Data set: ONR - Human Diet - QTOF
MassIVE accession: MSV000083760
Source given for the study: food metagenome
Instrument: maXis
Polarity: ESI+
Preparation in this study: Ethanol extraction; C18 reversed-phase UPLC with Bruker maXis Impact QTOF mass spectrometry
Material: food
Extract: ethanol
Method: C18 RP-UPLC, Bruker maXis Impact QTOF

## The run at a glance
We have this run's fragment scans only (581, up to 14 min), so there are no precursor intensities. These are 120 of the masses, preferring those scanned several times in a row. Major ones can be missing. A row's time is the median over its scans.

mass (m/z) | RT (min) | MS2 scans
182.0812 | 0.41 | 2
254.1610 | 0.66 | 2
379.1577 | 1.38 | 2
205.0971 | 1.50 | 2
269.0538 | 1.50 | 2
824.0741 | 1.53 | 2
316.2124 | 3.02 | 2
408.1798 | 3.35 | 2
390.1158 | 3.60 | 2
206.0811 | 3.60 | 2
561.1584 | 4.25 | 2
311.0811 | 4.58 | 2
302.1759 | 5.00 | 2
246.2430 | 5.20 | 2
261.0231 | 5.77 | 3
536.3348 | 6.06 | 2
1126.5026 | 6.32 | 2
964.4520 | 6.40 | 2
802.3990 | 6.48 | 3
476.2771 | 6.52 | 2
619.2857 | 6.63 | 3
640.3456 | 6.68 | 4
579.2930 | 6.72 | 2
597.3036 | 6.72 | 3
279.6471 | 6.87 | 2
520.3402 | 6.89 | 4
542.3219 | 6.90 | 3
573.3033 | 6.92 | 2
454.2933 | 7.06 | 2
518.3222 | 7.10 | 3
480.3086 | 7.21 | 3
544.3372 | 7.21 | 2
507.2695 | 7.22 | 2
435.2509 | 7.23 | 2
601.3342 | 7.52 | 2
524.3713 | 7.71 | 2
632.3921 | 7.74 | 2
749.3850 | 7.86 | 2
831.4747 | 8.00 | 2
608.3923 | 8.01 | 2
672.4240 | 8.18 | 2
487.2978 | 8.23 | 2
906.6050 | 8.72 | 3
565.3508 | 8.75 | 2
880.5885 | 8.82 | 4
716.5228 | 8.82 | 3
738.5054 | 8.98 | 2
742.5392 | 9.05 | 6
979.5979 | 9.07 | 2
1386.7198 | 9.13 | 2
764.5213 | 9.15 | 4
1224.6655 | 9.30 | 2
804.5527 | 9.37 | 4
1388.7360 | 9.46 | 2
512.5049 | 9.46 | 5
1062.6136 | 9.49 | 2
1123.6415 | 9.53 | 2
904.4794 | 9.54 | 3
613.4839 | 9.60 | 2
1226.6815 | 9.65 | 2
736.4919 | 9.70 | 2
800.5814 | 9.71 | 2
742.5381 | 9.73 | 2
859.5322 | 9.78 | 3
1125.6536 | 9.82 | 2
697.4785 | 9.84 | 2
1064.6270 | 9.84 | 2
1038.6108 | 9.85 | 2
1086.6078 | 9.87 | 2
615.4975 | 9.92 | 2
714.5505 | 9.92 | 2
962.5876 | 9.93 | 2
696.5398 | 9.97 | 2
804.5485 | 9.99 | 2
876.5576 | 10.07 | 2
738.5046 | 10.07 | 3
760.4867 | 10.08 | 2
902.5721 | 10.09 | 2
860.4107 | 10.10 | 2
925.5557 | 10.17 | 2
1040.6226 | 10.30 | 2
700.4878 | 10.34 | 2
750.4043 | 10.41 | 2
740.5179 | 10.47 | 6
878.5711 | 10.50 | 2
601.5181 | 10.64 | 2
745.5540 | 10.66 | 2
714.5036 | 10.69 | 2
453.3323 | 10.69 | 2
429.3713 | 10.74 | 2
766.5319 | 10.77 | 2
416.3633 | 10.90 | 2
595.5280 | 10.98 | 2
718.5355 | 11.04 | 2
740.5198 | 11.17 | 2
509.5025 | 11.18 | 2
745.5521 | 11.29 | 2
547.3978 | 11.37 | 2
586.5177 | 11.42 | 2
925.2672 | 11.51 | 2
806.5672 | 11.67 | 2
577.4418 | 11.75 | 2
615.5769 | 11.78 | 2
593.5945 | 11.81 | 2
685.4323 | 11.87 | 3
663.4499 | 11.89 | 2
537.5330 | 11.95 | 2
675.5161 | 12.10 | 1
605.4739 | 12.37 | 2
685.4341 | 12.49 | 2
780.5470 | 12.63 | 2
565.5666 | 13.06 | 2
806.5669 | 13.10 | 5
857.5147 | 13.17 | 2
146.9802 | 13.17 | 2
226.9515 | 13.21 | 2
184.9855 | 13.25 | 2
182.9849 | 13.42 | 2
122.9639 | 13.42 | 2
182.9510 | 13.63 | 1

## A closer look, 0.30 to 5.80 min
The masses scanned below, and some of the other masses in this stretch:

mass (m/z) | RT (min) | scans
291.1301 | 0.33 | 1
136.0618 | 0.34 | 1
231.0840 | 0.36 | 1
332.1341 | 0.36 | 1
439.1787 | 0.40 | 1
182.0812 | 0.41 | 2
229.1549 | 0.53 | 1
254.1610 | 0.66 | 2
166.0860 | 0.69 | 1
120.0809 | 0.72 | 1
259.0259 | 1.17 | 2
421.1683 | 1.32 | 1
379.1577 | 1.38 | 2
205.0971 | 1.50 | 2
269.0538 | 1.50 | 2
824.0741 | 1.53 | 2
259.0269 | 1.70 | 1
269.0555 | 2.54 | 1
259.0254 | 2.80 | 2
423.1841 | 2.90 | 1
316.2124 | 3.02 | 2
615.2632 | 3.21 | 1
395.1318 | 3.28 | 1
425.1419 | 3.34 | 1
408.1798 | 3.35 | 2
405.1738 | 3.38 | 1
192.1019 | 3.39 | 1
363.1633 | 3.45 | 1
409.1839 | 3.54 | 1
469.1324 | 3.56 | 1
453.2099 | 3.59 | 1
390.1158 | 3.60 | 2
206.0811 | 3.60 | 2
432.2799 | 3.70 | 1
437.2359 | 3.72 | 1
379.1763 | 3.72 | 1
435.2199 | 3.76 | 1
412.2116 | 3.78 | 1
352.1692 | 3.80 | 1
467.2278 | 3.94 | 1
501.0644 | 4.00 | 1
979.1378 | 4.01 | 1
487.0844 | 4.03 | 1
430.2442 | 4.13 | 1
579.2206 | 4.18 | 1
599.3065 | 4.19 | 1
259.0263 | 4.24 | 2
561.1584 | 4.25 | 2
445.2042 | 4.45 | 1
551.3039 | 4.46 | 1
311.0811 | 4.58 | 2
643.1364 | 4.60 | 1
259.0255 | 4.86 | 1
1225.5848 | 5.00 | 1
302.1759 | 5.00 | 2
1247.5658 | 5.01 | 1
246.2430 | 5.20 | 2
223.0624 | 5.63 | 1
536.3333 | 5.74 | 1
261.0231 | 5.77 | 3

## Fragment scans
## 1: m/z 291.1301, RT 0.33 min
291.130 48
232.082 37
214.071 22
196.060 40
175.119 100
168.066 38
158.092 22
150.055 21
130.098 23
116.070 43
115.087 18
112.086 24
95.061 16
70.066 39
Ion C10H19N4O6+, likely [M+H]+ of C10H18N4O6; structure open. (p = 0.94). Class: Carboxylic acids and derivatives.
Peak formulas, by exact mass: m/z 70.066 C4H8N+ | m/z 95.061 C5H7N2+ | m/z 112.086 C5H10N3+ | m/z 115.087 C5H11N2O+ | m/z 116.070 C5H10NO2+ | m/z 130.098 C5H12N3O+ | m/z 150.055 C8H8NO2+ | m/z 158.092 C6H12N3O2+ | m/z 168.066 C8H10NO3+ | m/z 175.119 C6H15N4O2+ | m/z 196.060 C9H10NO4+ | m/z 214.071 C9H12NO5+ (loss of CH7N3O) | m/z 232.082 C9H14NO6+ (loss of CH5N3) | m/z 291.130 precursor

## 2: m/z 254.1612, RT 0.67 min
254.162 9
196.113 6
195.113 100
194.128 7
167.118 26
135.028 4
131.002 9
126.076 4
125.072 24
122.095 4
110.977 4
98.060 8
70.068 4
[M+H]+ of C11H19N5O2; a weak lead is Verpacamide A, NC(N)=NCCCC1NC(=O)C2CCCN2C1=O or something close to it. (p = 0.68). Class: Carboxylic acids and derivatives.
Peak formulas, by exact mass: m/z 98.060 C5H8NO+ | m/z 125.072 C6H9N2O+ | m/z 167.118 C9H15N2O+ (loss of C2H5N3O) | m/z 194.128 C10H16N3O+ (loss of CH4N2O) | m/z 195.113 C10H15N2O2+ (loss of CH5N3) | m/z 254.162 precursor

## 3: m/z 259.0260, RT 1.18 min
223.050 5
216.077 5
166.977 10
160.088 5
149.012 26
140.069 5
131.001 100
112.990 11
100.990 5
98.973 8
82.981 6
Reads as metal adduct ion. (p = 0.82)

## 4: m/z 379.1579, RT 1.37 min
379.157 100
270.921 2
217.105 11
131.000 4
Best ion formula, uncertain: C14H28NaO10+. (p = 0.84).
Peak formulas, by exact mass: m/z 217.105 C8H18NaO5+ | m/z 379.157 precursor
Chance of each structure for C14H28O10 [M+Na]+: OCCOCCOCCOCCOC1OC(CO)C(O)C(O)C1O: 12% | CCC(O)C(O)C(O)C(O)CCOC1OC(CO)C(O)C(O)C1O: 4% | not listed: 84%

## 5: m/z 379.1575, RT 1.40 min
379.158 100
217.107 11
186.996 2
Best ion formula, uncertain: C14H28NaO10+. This scan alone may not settle the call. (p = 0.82).
Peak formulas, by exact mass: m/z 217.107 C10H17O5+ | m/z 379.158 precursor
Chance of each structure for C14H28O10 [M+Na]+: OCCOCCOCCOCCOC1OC(CO)C(O)C(O)C1O: 9% | CCC(O)C(O)C(O)C(O)CCOC1OC(CO)C(O)C(O)C1O: 3% | not listed: 88%

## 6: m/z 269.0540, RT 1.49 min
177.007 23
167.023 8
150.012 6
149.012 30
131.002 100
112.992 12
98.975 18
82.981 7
Reads as metal adduct ion. (p = 0.70)

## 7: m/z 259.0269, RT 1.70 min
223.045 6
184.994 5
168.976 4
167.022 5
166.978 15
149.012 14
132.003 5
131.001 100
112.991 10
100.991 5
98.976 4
Reads as metal adduct ion. (p = 0.82)

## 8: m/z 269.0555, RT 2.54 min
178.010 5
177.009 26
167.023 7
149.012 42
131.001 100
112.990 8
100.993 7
Reads as metal adduct ion. (p = 0.70)

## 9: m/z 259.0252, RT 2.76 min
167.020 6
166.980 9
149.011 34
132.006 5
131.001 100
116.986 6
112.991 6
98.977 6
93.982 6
Reads as metal adduct ion. (p = 0.82)

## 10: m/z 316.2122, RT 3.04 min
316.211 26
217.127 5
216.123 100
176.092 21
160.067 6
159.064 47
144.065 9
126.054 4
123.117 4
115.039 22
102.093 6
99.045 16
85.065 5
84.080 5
[M+H]+ of C16H29NO5; best candidate, uncertain: COC(=O)CCC(=O)OCCN1C(C)(C)CC(O)CC1(C)C. (p = 0.65).
Peak formulas, by exact mass: m/z 84.080 C5H10N+ | m/z 85.065 C5H9O+ | m/z 99.045 C5H7O2+ | m/z 115.039 C5H7O3+ | m/z 144.065 C6H10NO3+ | m/z 159.064 C7H11O4+ | m/z 176.092 C7H14NO4+ | m/z 216.123 C10H18NO4+ | m/z 316.211 precursor
Chance of each structure for C16H29NO5 [M+H]+: COC(=O)CCC(=O)OCCN1C(C)(C)CC(O)CC1(C)C: 65% | C=C(CC(=O)OC)OOCCN1C(C)(C)CC(O)CC1(C)C: 6% | COC(=O)CCC(=O)OCCN1C(C)(C)CCC(O)C1(C)C: 3% | not listed: 26%

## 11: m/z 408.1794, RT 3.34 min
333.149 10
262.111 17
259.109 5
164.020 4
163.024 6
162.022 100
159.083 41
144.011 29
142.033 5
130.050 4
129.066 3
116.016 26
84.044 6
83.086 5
Ion C16H30N3O7S+, likely [M+H]+ of C16H29N3O7S; structure open. (p = 0.97). Class: Carboxylic acids and derivatives.
Peak formulas, by exact mass: m/z 83.086 C6H11+ | m/z 84.044 C4H6NO+ | m/z 116.016 C4H6NOS+ | m/z 130.050 C5H8NO3+ | m/z 142.033 C6H8NOS+ | m/z 144.011 C5H6NO2S+ | m/z 159.083 C8H15OS+ | m/z 162.022 C5H8NO3S+ | m/z 164.020 C4H6NO6+ | m/z 262.111 C11H20NO4S+ | m/z 333.149 C14H25N2O5S+ (loss of C2H5NO2)

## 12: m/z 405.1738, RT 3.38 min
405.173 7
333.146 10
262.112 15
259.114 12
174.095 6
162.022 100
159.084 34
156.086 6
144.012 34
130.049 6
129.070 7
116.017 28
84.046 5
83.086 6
Low-mass fragments fit 130.049 C5H8NO3+, 129.070 C10H9+, 83.086 C6H11+.

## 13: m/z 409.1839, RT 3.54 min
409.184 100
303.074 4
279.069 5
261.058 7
Best ion formula, uncertain: C19H30NaO8+. This scan alone may not settle the call.

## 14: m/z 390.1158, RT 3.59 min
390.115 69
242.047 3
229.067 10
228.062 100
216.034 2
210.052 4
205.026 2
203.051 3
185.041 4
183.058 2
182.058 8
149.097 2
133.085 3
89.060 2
Ion C17H21NNaO8+, likely [M+Na]+ of C17H21NO8; structure open. (p = 0.97). Class: Indoles and derivatives.
Peak formulas, by exact mass: m/z 182.058 C10H9NNaO+ | m/z 210.052 C11H9NNaO2+ | m/z 228.062 C10H12O6+• | m/z 390.115 precursor
Chance of each structure for C17H21NO8 [M+Na]+: O=C(O)C(Cc1c[nH]c2ccccc12)OC1OC(CO)C(O)C(O)C1O (in silico): 17% | not listed: 83%

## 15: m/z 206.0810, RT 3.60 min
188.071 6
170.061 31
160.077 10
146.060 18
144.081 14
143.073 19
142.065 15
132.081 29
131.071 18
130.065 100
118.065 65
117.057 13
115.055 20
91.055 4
Indolelactic acid, C11H11NO3, [M+H]+, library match (level 2). SMILES O=C(O)C(O)Cc1c[nH]c2ccccc12. Compound class: Indoles and derivatives.
Peak formulas, by exact mass: m/z 91.055 C7H7+ | m/z 115.055 C9H7+ (loss of C2H5NO3) | m/z 117.057 C8H7N+• | m/z 118.065 C8H8N+ (loss of C3H4O3) | m/z 130.065 C9H8N+ indolylmethyl (quinolinium) | m/z 132.081 C9H10N+ (loss of C2H2O3) | m/z 142.065 C10H8N+ (loss of CH2O2 + H2O) | m/z 143.073 C10H9N+• | m/z 144.081 C10H10N+ (loss of CH2O3) | m/z 146.060 C9H8NO+ (loss of C2H4O2) | m/z 160.077 C10H10NO+ (loss of CH2O2) | m/z 170.061 C11H8NO+ (loss of 2 H2O) | m/z 188.071 C11H10NO2+ (loss of H2O)

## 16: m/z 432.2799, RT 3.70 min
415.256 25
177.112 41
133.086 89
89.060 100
Likely Nonaethylene glycol, OCCOCCOCCOCCOCCOCCOCCOCCOCCO (C18H38O10, [M+NH4]+). (p = 0.88). Class: Organooxygen compounds.
Peak formulas, by exact mass: m/z 89.060 C4H9O2+ | m/z 133.086 C6H13O3+ | m/z 177.112 C8H17O4+
Chance of each structure for C18H38O10 [M+NH4]+: Nonaethylene glycol, OCCOCCOCCOCCOCCOCCOCCOCCOCCO: 88% | not listed: 12%

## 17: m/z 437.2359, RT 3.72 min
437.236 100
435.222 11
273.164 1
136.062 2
Comes out with scan 16, and the two masses fit one molecule, C18H38O10, as [M+NH4]+ there and [M+Na]+ here. That would make the ion C18H38NaO10+.

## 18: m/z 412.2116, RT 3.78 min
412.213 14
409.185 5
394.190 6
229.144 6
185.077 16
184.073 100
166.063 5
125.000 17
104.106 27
A weak lead: LPC 9:1;O, C17H34NO8P, [M+H]+. (p = 0.51).
Peak formulas, by exact mass: m/z 104.106 C5H14NO+ | m/z 125.000 C2H6O4P+ | m/z 166.063 C5H13NO3P+ | m/z 184.073 C5H15NO4P+ | m/z 229.144 C12H21O4+ | m/z 412.213 precursor

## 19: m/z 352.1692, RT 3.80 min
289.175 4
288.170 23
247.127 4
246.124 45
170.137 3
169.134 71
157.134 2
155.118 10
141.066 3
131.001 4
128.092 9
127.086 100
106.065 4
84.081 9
Formula candidates: C17H26N3O3S+, score 0.84. If right, neutral C17H25N3O3S, [M+H]+. Assuming C17H26N3O3S+: assigned product ions: 288.170 C16H22N3O2+, 246.124 C13H16N3O2+, 169.134 C9H17N2O+, 155.118 C8H15N2O+, 127.086 C6H11N2O+, 106.065 C7H8N+, 84.081 C5H10N+.

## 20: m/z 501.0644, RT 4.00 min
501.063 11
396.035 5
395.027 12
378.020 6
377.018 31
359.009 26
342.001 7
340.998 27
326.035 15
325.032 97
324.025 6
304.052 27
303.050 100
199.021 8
[M+Na]+ of C21H18O13; a weak lead is Quercetin-3-O-glucuronide, O=C(O)C1OC(Oc2c(-c3ccc(O)c(O)c3)oc3cc(O)cc(O)c3c2=O)C(O)C(O)C1O or something close to it. (p = 0.63). Class: Flavonoids.
Peak formulas, by exact mass: m/z 199.021 C6H8NaO6+ | m/z 303.050 C15H11O7+ | m/z 325.032 C15H10NaO7+ | m/z 501.063 precursor
Chance of each structure for C21H18O13 [M+Na]+: Quercetin-3-O-glucuronide, O=C(O)C1OC(Oc2c(-c3ccc(O)c(O)c3)oc3cc(O)cc(O)c3c2=O)C(O)C(O)C1O: 30% | Hypolaetin 8-glucuronide, O=C(O)C1OC(Oc2c(O)cc(O)c3c(=O)cc(-c4ccc(O)c(O)c4)oc23)C(O)C(O)C1O: 7% | O=C(O)C1OC(Oc2cc3oc(-c4ccc(O)c(O)c4)cc(=O)c3c(O)c2O)C(O)C(O)C1O: 5% | not listed: 58%

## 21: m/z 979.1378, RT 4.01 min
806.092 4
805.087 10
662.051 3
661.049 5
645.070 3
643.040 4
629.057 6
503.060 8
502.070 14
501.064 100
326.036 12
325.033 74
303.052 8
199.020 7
Appears at about the same time as scan 20, and together they fit one molecule, C21H18O13, as [M+Na]+ there and [2M+Na]+ here. So this ion is probably C42H36NaO26+.
Peak formulas, by exact mass: m/z 325.033 C15H10NaO7+ | m/z 501.064 C21H18NaO13+ | m/z 629.057 C31H17O15+ | m/z 643.040 C22H20NaO21+ | m/z 661.049 C22H22NaO22+

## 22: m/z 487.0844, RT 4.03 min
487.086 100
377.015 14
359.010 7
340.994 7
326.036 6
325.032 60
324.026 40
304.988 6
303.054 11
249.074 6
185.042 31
[M+Na]+ of C21H20O12: Hyperoside, O=c1c(OC2OC(CO)C(O)C(O)C2O)c(-c2ccc(O)c(O)c2)oc2cc(O)cc(O)c12, or an isomer much like it. (p = 0.93). Class: Flavonoids.
Peak formulas, by exact mass: m/z 185.042 C6H10NaO5+ | m/z 249.074 C11H14NaO5+ | m/z 325.032 C15H10NaO7+ | m/z 377.015 C16H9O11+ | m/z 487.086 precursor
Chance of each structure for C21H20O12 [M+Na]+: Hyperoside, O=c1c(OC2OC(CO)C(O)C(O)C2O)c(-c2ccc(O)c(O)c2)oc2cc(O)cc(O)c12: 23% | Isoquercitroside, O=c1c(OC2OC(C(O)CO)C(O)C2O)c(-c2ccc(O)c(O)c2)oc2cc(O)cc(O)c12: 5% | not listed: 72%

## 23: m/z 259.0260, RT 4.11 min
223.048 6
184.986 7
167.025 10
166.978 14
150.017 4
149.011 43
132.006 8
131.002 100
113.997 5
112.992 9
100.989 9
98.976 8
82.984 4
Reads as metal adduct ion. (p = 0.82)

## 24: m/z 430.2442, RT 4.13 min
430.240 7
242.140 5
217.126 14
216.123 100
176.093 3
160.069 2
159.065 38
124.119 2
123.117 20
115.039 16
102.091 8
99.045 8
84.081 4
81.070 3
Likely COC(=O)CCC(=O)OCCN1C(C)(C)CC(OC(=O)CCC(=O)OC)CC1(C)C (C21H35NO8, [M+H]+). (p = 0.78). Class: Carboxylic acids and derivatives.
Peak formulas, by exact mass: m/z 99.045 C5H7O2+ | m/z 102.091 C5H12NO+ | m/z 115.039 C5H7O3+ | m/z 123.117 C9H15+ | m/z 159.065 C7H11O4+ | m/z 216.123 C10H18NO4+ | m/z 430.240 precursor
Chance of each structure for C21H35NO8 [M+H]+: COC(=O)CCC(=O)OCCN1C(C)(C)CC(OC(=O)CCC(=O)OC)CC1(C)C: 78% | not listed: 22%

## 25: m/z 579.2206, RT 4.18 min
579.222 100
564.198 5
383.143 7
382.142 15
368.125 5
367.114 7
Best ion formula, uncertain: C30H36NaO10+. (p = 0.72).
Peak formulas, by exact mass: m/z 368.125 C21H20O6+• | m/z 382.142 C22H22O6+• | m/z 564.198 C29H33NaO10+• | m/z 579.222 precursor
Chance of each structure for C30H36O10 [M+Na]+: COc1cc(C(O)C(CO)Oc2ccc(C3Oc4c(OC)cc(CCCO)cc4C3CO)cc2OC)ccc1O: 41% | COc1cc(CC2COC(c3ccc(OC(CO)C(O)c4ccc(O)c(OC)c4)c(OC)c3)C2CO)ccc1O: 6% | COc1cc(C(O)C(CO)Oc2cc3c(cc2OC)CC(CO)C(CO)C3c2ccc(O)c(OC)c2)ccc1O: 3% | not listed: 50%

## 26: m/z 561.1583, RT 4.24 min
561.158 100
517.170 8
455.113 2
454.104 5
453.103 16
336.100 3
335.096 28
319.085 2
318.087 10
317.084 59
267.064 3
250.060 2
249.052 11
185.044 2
Ion C25H30NaO13+, likely [M+Na]+ of C25H30O13; structure open. (p = 0.97).
Peak formulas, by exact mass: m/z 249.052 C14H10NaO3+ | m/z 317.084 C11H18NaO9+ | m/z 335.096 C11H20NaO10+ | m/z 453.103 C20H21O12+ | m/z 561.158 precursor
Chance of each structure for C25H30O13 [M+Na]+: O=C(OCc1ccccc1)c1c(O)cccc1OC1OC(COC2OCC(O)C(O)C2O)C(O)C(O)C1O (in silico): 15% | O=C(OCc1ccccc1)c1c(O)cccc1OC1OC(COC2OCC(O)(CO)C2O)C(O)C(O)C1O: 8% | not listed: 77%

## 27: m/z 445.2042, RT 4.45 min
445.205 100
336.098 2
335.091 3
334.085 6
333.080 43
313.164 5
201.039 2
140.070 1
[M+Na]+ of C19H34O10; a weak lead is 1-Octen-3-yl primeveroside, C=CC(CCCCC)OC1OC(COC2OCC(O)C(O)C2O)C(O)C(O)C1O or something close to it. (p = 0.63). Class: Fatty Acyls.
Peak formulas, by exact mass: m/z 313.164 C16H25O6+ | m/z 333.080 C11H18NaO10+ | m/z 445.205 precursor
Chance of each structure for C19H34O10 [M+Na]+: 1-Octen-3-yl primeveroside, C=CC(CCCCC)OC1OC(COC2OCC(O)C(O)C2O)C(O)C(O)C1O: 34% | not listed: 66%

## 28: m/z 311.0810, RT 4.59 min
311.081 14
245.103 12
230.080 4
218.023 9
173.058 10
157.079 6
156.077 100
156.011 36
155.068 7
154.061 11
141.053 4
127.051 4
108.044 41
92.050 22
Likely Sulfadimethoxine, COc1cc(NS(=O)(=O)c2ccc(N)cc2)nc(OC)n1 (C12H14N4O4S, [M+H]+). (p = 0.79). Class: Benzene and substituted derivatives.
Peak formulas, by exact mass: m/z 92.050 C6H6N+ | m/z 108.044 C6H6NO+ | m/z 127.051 C5H7N2O2+ | m/z 154.061 C6H8N3O2+ | m/z 156.011 C6H6NO2S+ | m/z 156.077 C6H10N3O2+ | m/z 218.023 C6H8N3O4S+ (loss of C6H7N) | m/z 245.103 C12H13N4O2+ (loss of H2O2S) | m/z 311.081 precursor
Chance of each structure for C12H14N4O4S [M+H]+: Sulfadimethoxine, COc1cc(NS(=O)(=O)c2ccc(N)cc2)nc(OC)n1: 79% | sulphamoprine, COc1cc(OC)nc(NS(=O)(=O)c2ccc(N)cc2)n1: 9% | Sulfadoxine, COc1ncnc(NS(=O)(=O)c2ccc(N)cc2)c1OC: 5% | not listed: 7%

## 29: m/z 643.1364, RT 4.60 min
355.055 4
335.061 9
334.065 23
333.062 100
Elutes with scan 28, and the two masses fit one molecule, C12H14N4O4S, as [M+H]+ there and [2M+Na]+ here. The ion is then C24H28N8NaO8S2+.

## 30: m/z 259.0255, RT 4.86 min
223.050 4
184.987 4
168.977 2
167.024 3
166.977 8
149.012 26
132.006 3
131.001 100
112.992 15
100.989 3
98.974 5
Reads as metal adduct ion. (p = 0.82)

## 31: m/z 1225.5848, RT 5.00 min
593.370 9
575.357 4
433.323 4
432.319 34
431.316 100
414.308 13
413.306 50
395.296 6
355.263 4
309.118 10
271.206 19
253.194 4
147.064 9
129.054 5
Level 2: C57H92O28 | [M+H]+ | CC1OC(OC2C(CO)OC(OC3CCC4(C)C(=CCC5C4CCC4(C)C5CC5OC6(CCC(C)(COC7OC(CO)C(O)C(O)C7O)O6)C(C)C54)C3)C(OC3OC(CO)C(O)C(OC4OC(CO)C(O)C(O)C4O)C3O)C2O)C(O)C(O)C1O Isomers are not excluded. Belongs to Steroids and steroid derivatives.
Peak formulas, by exact mass: m/z 129.054 C6H9O3+ | m/z 147.064 C6H11O4+ | m/z 253.194 C19H25+ | m/z 271.206 C19H27O+ | m/z 309.118 C12H21O9+ | m/z 355.263 C24H35O2+ | m/z 413.306 C27H41O3+ | m/z 431.316 C27H43O4+

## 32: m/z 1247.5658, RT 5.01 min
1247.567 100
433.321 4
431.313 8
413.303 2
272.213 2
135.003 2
Comes out with scan 31, and the two masses fit one molecule, C57H92O28, as [M+H]+ there and [M+Na]+ here. The ion is then C57H92NaO28+.
Peak formulas, by exact mass: m/z 272.213 C19H28O+• | m/z 413.303 C25H42NaO3+ | m/z 431.313 C25H44NaO4+ | m/z 1247.567 precursor

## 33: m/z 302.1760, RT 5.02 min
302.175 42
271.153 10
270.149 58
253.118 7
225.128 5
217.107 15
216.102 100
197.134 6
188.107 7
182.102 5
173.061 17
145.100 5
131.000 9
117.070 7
Likely Spirotetramat BYI08330-enol, COC1CCC2(CC1)NC(=O)C(c1cc(C)ccc1C)=C2O (C18H23NO3, [M+H]+). (p = 0.81). Class: Benzene and substituted derivatives.
Peak formulas, by exact mass: m/z 117.070 C9H9+ | m/z 188.107 C12H14NO+ | m/z 216.102 C13H14NO2+ (loss of C5H10O) | m/z 225.128 C16H17O+ (loss of C2H7NO2) | m/z 270.149 C17H20NO2+ (loss of CH4O) | m/z 302.175 precursor
Chance of each structure for C18H23NO3 [M+H]+: Spirotetramat BYI08330-enol, COC1CCC2(CC1)NC(=O)C(c1cc(C)ccc1C)=C2O: 81% | COC1CCC2(C1)NC(=O)C(c1c(C)cc(C)cc1C)C2=O: 5% | not listed: 14%

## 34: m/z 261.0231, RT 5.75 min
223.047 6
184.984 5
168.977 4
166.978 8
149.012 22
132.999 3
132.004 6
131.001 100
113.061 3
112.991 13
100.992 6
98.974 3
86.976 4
Formula candidates: C13H7ClFN2O+, score 0.11.

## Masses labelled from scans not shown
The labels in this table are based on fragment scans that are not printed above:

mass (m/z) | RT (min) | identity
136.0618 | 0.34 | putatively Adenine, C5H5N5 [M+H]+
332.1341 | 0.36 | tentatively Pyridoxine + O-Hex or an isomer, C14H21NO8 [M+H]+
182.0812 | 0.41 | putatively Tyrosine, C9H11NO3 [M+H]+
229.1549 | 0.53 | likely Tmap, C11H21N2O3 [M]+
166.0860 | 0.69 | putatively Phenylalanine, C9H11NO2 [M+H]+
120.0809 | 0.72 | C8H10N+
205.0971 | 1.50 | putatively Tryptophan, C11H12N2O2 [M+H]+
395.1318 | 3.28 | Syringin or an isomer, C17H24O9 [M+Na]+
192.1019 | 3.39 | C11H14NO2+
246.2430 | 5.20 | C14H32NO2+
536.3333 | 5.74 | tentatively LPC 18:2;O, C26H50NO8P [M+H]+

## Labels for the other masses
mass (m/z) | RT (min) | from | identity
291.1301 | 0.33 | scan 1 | probably C10H18N4O6 [M+H]+
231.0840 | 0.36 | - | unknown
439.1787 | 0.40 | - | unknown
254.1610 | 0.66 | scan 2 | tentatively Verpacamide A or an isomer, C11H19N5O2 [M+H]+
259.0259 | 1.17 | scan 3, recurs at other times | probably a metal adduct ion (perhaps background, or a peak's tail)
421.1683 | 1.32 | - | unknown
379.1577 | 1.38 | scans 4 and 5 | tentatively C14H28NaO10+
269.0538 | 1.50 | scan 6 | probably a metal adduct ion
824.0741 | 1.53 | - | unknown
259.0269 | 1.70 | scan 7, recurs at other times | probably a metal adduct ion (perhaps background, or a peak's tail)
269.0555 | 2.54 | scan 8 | probably a metal adduct ion
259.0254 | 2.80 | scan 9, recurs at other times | probably a metal adduct ion (perhaps background, or a peak's tail)
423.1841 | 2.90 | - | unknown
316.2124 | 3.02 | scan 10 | tentatively COC(=O)CCC(=O)OCCN1C(C)(C)CC(O)CC1(C)C, C16H29NO5 [M+H]+, usually a lab contaminant
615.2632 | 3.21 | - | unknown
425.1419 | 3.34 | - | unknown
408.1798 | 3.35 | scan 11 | probably C16H29N3O7S [M+H]+
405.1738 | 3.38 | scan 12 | unknown
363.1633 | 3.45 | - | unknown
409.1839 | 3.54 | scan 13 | tentatively C19H30NaO8+
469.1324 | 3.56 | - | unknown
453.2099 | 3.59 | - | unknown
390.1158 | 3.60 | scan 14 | probably C17H21NO8 [M+Na]+
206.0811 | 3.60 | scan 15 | putatively Indolelactic acid, C11H11NO3 [M+H]+
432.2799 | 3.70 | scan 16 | likely Nonaethylene glycol, C18H38O10 [M+NH4]+, usually a lab contaminant
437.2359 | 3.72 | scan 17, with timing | probably [M+Na]+ of the molecule that gives 432.2799 (likely Nonaethylene glycol), usually a lab contaminant
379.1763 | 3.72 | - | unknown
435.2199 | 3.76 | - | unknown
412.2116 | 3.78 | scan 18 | tentatively LPC 9:1;O, C17H34NO8P [M+H]+
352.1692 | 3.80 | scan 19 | unknown
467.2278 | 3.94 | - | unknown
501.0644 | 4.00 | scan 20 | tentatively Quercetin-3-O-glucuronide or an isomer, C21H18O13 [M+Na]+
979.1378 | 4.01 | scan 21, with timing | probably [2M+Na]+ of the molecule that gives 501.0644 (tentatively Quercetin-3-O-glucuronide or an isomer)
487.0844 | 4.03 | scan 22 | Hyperoside or an isomer, C21H20O12 [M+Na]+
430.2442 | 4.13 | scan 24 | likely COC(=O)CCC(=O)OCCN1C(C)(C)CC(OC(=O)CCC(=O)OC)CC1(C)C, C21H35NO8 [M+H]+, usually a lab contaminant
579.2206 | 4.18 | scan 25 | tentatively C30H36NaO10+
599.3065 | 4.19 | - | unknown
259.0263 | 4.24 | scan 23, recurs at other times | probably a metal adduct ion (perhaps background, or a peak's tail)
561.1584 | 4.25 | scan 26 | probably C25H30O13 [M+Na]+
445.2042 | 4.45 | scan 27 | tentatively 1-Octen-3-yl primeveroside or an isomer, C19H34O10 [M+Na]+
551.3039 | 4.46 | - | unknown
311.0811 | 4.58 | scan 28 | likely Sulfadimethoxine, C12H14N4O4S [M+H]+, often an added standard
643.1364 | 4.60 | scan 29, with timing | probably [2M+Na]+ of the molecule that gives 311.0811 (likely Sulfadimethoxine), often an added standard
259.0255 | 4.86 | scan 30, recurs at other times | probably a metal adduct ion (perhaps background, or a peak's tail)
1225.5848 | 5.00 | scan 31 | putatively CC1OC(OC2C(CO)OC(OC3CCC4(C)C(=CCC5C4CCC4(C)C5CC5OC6(CCC(C)(COC7OC(CO)C(O)C(O)C7O)O6)C(C)C54)C3)C(OC3OC(CO)C(O)C(OC4OC(CO)C(O)C(O)C4O)C3O)C2O)C(O)C(O)C1O or an isomer, C57H92O28 [M+H]+
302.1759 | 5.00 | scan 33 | likely Spirotetramat BYI08330-enol, C18H23NO3 [M+H]+
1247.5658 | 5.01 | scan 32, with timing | probably [M+Na]+ of the molecule that gives 1225.5848 (C57H92O28)
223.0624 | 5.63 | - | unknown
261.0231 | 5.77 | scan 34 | unknown

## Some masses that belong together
- At 3.70 min, 2 masses probably come from one molecule, likely Nonaethylene glycol (C18H38O10), usually a lab contaminant: 432.2799 [M+NH4]+ and 437.2359 [M+Na]+.
- At 4.00 min, 2 masses probably come from one molecule, tentatively Quercetin-3-O-glucuronide or an isomer (C21H18O13): 501.0644 [M+Na]+ and 979.1378 [2M+Na]+.
- At 4.58 min, 2 masses probably come from one molecule, likely Sulfadimethoxine (C12H14N4O4S), often an added standard: 311.0811 [M+H]+ and 643.1364 [2M+Na]+.
- At 5.00 min, 2 masses probably come from one molecule, putatively CC1OC(OC2C(CO)OC(OC3CCC4(C)C(=CCC5C4CCC4(C)C5CC5OC6(CCC(C)(COC7OC(CO)C(O)C(O)C7O)O6)C(C)C54)C3)C(OC3OC(CO)C(O)C(OC4OC(CO)C(O)C(O)C4O)C3O)C2O)C(O)C(O)C1O or an isomer (C57H92O28): 1225.5848 [M+H]+ and 1247.5658 [M+Na]+.